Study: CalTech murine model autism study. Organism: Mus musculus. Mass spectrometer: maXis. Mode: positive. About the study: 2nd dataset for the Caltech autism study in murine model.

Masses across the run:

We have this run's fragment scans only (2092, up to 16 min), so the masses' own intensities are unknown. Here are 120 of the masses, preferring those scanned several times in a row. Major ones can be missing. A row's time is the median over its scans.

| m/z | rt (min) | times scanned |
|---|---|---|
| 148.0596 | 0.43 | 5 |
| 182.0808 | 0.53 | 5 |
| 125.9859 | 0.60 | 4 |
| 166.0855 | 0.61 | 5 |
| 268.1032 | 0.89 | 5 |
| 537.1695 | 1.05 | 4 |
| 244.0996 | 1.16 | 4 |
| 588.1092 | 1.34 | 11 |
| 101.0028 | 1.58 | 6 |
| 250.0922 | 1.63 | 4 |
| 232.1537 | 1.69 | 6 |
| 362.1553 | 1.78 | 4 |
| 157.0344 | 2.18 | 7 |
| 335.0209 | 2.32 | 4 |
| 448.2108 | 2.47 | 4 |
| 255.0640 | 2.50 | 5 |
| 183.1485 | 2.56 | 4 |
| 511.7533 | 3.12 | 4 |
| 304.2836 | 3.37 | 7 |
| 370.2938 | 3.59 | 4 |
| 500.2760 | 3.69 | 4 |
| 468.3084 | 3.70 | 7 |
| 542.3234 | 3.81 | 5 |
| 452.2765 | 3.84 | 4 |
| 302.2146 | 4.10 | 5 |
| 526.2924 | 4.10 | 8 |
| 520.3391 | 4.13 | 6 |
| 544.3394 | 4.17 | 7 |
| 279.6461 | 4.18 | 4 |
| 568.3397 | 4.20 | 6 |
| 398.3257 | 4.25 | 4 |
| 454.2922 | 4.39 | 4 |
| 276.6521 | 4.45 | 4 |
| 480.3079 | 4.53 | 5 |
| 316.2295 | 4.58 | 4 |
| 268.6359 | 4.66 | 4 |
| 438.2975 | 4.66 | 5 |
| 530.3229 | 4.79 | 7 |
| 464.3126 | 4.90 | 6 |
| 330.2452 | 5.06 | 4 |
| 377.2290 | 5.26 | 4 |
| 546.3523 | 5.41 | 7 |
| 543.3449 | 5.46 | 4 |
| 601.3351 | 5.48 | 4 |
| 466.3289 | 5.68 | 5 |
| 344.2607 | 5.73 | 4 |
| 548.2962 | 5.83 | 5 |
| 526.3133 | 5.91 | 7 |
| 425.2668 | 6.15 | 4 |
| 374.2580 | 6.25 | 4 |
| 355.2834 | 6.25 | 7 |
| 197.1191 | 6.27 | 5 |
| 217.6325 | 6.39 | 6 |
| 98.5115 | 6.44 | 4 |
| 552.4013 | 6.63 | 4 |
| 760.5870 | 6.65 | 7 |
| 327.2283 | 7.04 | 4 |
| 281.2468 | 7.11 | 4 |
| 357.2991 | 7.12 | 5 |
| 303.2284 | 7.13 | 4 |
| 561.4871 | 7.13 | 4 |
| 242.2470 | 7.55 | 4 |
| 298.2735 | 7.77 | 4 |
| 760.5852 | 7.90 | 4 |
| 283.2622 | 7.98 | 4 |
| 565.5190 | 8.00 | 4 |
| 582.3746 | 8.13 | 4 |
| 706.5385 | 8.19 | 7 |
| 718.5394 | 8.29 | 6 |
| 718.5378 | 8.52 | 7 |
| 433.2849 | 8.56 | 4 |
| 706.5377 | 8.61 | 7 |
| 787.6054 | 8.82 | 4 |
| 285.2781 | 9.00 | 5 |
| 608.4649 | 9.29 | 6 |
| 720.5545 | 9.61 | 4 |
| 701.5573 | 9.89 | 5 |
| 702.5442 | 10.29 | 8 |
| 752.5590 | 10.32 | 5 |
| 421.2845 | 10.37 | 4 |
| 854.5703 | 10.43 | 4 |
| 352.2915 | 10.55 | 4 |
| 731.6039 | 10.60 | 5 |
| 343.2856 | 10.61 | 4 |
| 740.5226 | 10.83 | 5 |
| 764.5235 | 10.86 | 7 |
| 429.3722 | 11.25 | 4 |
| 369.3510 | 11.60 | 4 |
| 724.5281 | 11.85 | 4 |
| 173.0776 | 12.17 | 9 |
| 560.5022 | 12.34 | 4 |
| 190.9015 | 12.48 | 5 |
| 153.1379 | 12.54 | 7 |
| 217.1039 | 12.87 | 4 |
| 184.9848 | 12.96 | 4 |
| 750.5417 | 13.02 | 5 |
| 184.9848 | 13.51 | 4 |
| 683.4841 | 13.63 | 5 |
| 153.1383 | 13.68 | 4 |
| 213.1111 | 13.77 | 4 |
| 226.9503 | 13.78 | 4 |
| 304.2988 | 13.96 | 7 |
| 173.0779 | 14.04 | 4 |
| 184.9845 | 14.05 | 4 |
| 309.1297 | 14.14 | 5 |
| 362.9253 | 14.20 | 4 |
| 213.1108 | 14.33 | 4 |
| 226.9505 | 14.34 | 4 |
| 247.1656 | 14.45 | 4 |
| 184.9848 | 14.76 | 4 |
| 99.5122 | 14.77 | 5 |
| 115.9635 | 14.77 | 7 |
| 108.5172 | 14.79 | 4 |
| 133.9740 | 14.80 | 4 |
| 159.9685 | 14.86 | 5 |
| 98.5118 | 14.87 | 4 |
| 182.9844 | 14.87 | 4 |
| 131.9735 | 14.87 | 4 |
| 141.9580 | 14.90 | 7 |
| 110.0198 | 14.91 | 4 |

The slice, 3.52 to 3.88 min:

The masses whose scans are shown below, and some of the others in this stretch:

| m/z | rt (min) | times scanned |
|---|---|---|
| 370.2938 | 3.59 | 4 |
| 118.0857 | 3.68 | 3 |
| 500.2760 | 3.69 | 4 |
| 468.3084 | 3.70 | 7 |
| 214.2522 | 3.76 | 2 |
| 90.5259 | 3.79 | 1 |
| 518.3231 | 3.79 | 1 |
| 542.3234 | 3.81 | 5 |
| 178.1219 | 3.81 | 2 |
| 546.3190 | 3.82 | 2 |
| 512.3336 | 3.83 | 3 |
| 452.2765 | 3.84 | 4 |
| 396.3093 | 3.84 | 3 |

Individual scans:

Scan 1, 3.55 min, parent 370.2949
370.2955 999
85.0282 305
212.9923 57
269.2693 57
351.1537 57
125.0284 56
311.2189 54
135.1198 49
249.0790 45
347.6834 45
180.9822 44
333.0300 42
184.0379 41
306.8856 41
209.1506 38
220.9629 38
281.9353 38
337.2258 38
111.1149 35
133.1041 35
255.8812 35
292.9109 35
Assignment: Ion formula C21H40NO4+; adduct and structure open.

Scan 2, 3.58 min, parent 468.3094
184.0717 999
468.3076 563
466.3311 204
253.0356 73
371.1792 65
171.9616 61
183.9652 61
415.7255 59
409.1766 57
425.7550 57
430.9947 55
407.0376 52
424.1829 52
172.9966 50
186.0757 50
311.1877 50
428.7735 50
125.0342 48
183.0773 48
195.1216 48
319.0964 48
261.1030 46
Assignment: Level 3: LPC 14:0 | C22H46NO7P | [M+H]+.
Peaks:
- 468.3076 precursor
- 184.0717 C5H15NO4P+
- 183.0773 C6H16O4P+

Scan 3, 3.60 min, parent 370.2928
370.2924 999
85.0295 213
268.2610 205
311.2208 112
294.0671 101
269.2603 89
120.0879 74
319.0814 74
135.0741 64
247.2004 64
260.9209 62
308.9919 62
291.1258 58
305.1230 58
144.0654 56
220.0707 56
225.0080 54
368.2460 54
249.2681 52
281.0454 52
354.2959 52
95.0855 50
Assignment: Best ion formula, uncertain: C21H40NO4+. A better scan would help confirm this.

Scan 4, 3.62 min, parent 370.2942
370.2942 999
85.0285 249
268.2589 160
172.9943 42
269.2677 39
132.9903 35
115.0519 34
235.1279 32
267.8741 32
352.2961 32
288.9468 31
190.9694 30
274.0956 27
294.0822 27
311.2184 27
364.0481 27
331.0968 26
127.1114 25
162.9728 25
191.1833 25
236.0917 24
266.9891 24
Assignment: Best ion formula, uncertain: C21H40NO4+.

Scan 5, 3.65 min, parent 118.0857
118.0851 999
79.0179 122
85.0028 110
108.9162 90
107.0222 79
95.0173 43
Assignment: Best ion formula, uncertain: C5H12NO2+.

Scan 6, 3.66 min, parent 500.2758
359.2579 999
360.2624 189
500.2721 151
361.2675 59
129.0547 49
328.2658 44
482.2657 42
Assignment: Fragments are those of a lysophosphatidylethanolamine. Mass fits LPE 20:5, C25H42NO7P, as [M+H]+.
Peaks:
- 500.2721 precursor
- 482.2657 C25H41NO6P+ (loss of H2O)
- 359.2579 C23H35O3+ (loss of C2H8NO4P)
- 129.0547 C6H9O3+

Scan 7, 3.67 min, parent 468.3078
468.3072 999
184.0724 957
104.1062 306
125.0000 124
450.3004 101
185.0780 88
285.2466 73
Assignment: Level 3: LPC 14:0 | C22H46NO7P | [M+H]+.
Peaks:
- 468.3072 precursor
- 184.0724 C5H15NO4P+
- 125.0000 C2H6O4P+
- 104.1062 C5H14NO+

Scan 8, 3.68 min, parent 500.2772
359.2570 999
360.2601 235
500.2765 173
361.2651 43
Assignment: Lipid: LPE 20:5 (C25H42NO7P, [M+H]+). The chain is known only by its carbons and double bonds.
Peaks:
- 500.2765 precursor
- 359.2570 C23H35O3+ (loss of C2H8NO4P)

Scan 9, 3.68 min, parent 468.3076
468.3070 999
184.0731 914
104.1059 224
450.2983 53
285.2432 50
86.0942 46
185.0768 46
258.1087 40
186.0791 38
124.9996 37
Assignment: Fragments are those of a lysophosphatidylcholine. Mass fits LPC 14:0, C22H46NO7P, as [M+H]+.
Peaks:
- 468.3070 precursor
- 450.2983 C22H45NO6P+ (loss of H2O)
- 258.1087 C8H21NO6P+
- 184.0731 C5H15NO4P+
- 124.9996 C2H6O4P+
- 104.1059 C5H14NO+

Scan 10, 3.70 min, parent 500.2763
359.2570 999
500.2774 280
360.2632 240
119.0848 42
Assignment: lysophosphatidylethanolamine; LPE 20:5; C25H42NO7P; [M+H]+. The chain is known only by its carbons and double bonds.
Peaks:
- 500.2774 precursor
- 359.2570 C23H35O3+ (loss of C2H8NO4P)
- 119.0848 C9H11+

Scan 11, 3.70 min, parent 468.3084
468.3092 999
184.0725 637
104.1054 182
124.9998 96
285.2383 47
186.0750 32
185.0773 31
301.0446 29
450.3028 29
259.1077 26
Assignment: LPC 14:0, C22H46NO7P, [M+H]+; lysophosphatidylcholine by its class-specific fragments. Branching and the place of the chain on the backbone are not determined.
Peaks:
- 468.3092 precursor
- 184.0725 C5H15NO4P+
- 124.9998 C2H6O4P+

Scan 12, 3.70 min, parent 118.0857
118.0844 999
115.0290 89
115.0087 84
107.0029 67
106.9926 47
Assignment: Best ion formula, uncertain: C5H12NO2+.

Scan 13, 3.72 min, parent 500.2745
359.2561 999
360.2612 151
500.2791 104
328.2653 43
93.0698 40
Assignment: Fragments are those of a lysophosphatidylethanolamine. Mass fits LPE 20:5, C25H42NO7P, as [M+H]+.
Peaks:
- 500.2791 precursor
- 359.2561 C23H35O3+ (loss of C2H8NO4P)
- 93.0698 C7H9+

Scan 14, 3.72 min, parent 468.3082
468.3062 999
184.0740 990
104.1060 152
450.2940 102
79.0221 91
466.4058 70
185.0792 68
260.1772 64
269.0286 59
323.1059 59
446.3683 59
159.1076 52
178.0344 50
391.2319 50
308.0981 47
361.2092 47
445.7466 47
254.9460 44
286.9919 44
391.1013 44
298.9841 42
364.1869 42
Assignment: [M+H]+ of LPC 14:0, C22H46NO7P (rule-based lipid annotation).
Peaks:
- 468.3062 precursor
- 450.2940 C22H45NO6P+ (loss of H2O)
- 104.1060 C5H14NO+

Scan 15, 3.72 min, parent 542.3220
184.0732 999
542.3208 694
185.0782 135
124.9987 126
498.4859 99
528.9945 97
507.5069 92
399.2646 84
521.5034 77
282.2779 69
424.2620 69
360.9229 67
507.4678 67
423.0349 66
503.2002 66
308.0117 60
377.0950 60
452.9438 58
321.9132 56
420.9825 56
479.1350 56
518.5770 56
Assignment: Probably LPC 20:5, C28H48NO7P, as [M+H]+. (p = 0.75).
Peaks:
- 542.3208 precursor
- 399.2646 C22H40O4P+ (loss of C6H9NO3)
- 282.2779 C18H36NO+
- 184.0732 C5H15NO4P+
- 124.9987 C2H6O4P+

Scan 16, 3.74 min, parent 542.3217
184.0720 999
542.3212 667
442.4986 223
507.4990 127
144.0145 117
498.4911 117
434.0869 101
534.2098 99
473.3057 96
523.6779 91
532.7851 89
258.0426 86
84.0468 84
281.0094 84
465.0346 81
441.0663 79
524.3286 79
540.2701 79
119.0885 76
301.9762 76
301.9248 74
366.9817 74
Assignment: Tentatively the lipid LPC 20:5 (C28H48NO7P, [M+H]+). A better scan would help confirm this. (p = 0.54).
Peaks:
- 542.3212 precursor
- 184.0720 C5H15NO4P+

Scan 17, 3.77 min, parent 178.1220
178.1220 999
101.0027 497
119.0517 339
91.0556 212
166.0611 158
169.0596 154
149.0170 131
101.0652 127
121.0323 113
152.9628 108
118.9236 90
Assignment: Ion formula C11H16NO+; adduct and structure open. A better scan would help confirm this. Some main peaks are unassigned, so the spectrum may be mixed.

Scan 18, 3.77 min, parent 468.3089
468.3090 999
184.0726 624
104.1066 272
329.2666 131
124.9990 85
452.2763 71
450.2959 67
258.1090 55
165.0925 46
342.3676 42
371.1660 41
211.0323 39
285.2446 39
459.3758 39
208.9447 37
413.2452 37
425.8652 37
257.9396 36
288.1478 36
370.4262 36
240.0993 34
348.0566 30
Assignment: Level 3: LPC 14:0 | C22H46NO7P | [M+H]+.
Peaks:
- 468.3090 precursor
- 452.2763 C21H43NO7P+ (loss of CH4)
- 450.2959 C22H45NO6P+ (loss of H2O)
- 329.2666 C19H37O4+ (loss of C3H10NO3P)
- 258.1090 C8H21NO6P+
- 240.0993 C8H19NO5P+
- 184.0726 C5H15NO4P+
- 124.9990 C2H6O4P+
- 104.1066 C5H14NO+

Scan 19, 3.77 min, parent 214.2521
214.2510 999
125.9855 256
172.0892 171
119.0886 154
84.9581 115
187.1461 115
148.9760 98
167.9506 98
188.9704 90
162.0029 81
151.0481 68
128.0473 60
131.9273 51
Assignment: Best ion formula, uncertain: C14H32N+.

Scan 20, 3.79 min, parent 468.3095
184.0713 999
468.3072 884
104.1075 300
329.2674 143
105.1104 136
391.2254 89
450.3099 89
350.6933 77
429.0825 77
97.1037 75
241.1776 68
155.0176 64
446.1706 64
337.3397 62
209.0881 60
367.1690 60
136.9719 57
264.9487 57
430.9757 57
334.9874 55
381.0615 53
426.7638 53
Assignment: Lipid: LPC 14:0 (C22H46NO7P, [M+H]+).
Peaks:
- 468.3072 precursor
- 329.2674 C19H37O4+ (loss of C3H10NO3P)
- 241.1776 C14H25O3+
- 104.1075 C5H14NO+

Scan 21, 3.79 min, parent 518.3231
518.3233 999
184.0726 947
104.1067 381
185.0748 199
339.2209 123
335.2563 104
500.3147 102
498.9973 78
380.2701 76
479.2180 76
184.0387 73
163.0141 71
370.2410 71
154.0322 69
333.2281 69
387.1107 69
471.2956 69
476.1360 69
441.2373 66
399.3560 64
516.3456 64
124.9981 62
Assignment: Lipid: LPC 18:3 (C26H48NO7P, [M+H]+).
Peaks:
- 518.3233 precursor
- 441.2373 C23H38O6P+
- 335.2563 C21H35O3+ (loss of C5H14NO4P)
- 184.0726 C5H15NO4P+
- 184.0387 C11H6NO2+
- 163.0141 C5H8O4P+
- 104.1067 C5H14NO+

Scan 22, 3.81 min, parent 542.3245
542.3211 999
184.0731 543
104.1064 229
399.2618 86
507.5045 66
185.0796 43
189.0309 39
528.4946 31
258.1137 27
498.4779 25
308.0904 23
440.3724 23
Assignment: Lipid: LPC 20:5 (C28H48NO7P, [M+H]+). The chain is known only by its carbons and double bonds.
Peaks:
- 542.3211 precursor
- 189.0309 C7H10O4P+
- 185.0796 C9H13O4+
- 184.0731 C5H15NO4P+
- 104.1064 C5H14NO+

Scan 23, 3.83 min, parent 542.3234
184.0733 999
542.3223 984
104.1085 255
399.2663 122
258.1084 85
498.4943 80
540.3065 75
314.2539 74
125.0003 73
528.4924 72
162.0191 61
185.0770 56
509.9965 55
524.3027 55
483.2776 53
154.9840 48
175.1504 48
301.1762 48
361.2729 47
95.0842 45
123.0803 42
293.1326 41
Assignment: Tentatively the lipid LPC 20:5 (C28H48NO7P, [M+H]+). (p = 0.62).
Peaks:
- 542.3223 precursor
- 361.2729 C23H37O3+ (loss of C5H12NO4P)
- 301.1762 C12H30O6P+
- 293.1326 C23H17+
- 258.1084 C8H21NO6P+
- 184.0733 C5H15NO4P+
- 125.0003 C2H6O4P+
- 123.0803 C8H11O+
- 95.0842 C7H11+

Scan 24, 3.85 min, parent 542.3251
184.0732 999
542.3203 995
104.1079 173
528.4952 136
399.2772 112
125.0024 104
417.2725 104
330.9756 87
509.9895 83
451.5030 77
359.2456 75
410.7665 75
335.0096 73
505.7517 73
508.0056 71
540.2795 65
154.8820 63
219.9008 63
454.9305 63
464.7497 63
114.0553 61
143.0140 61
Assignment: Lipid: LPC 20:5 (C28H48NO7P, [M+H]+).
Peaks:
- 542.3203 precursor
- 399.2772 C25H37NO3+•
- 184.0732 C5H15NO4P+
- 114.0553 C5H8NO2+

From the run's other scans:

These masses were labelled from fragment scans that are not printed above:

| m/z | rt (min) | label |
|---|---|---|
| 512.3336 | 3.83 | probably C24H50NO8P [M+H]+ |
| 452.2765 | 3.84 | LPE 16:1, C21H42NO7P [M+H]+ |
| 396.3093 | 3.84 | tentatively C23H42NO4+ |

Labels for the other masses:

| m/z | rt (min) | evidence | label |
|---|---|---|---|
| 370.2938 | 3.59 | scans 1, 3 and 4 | probably C21H40NO4+ |
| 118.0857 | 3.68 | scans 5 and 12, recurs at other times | tentatively C5H12NO2+ (perhaps background, or a peak's tail) |
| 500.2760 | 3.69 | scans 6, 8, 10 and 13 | LPE 20:5, C25H42NO7P [M+H]+ |
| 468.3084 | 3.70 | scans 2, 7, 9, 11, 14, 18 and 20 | LPC 14:0, C22H46NO7P [M+H]+ |
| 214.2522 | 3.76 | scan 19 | tentatively C14H32N+ |
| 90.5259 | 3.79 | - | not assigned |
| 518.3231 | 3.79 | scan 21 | LPC 18:3, C26H48NO7P [M+H]+ |
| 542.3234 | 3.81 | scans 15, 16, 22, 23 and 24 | likely LPC 20:5, C28H48NO7P [M+H]+ |
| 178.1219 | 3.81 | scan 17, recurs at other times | probably C11H16NO+ (the spectrum may be mixed) (perhaps background, or a peak's tail) |
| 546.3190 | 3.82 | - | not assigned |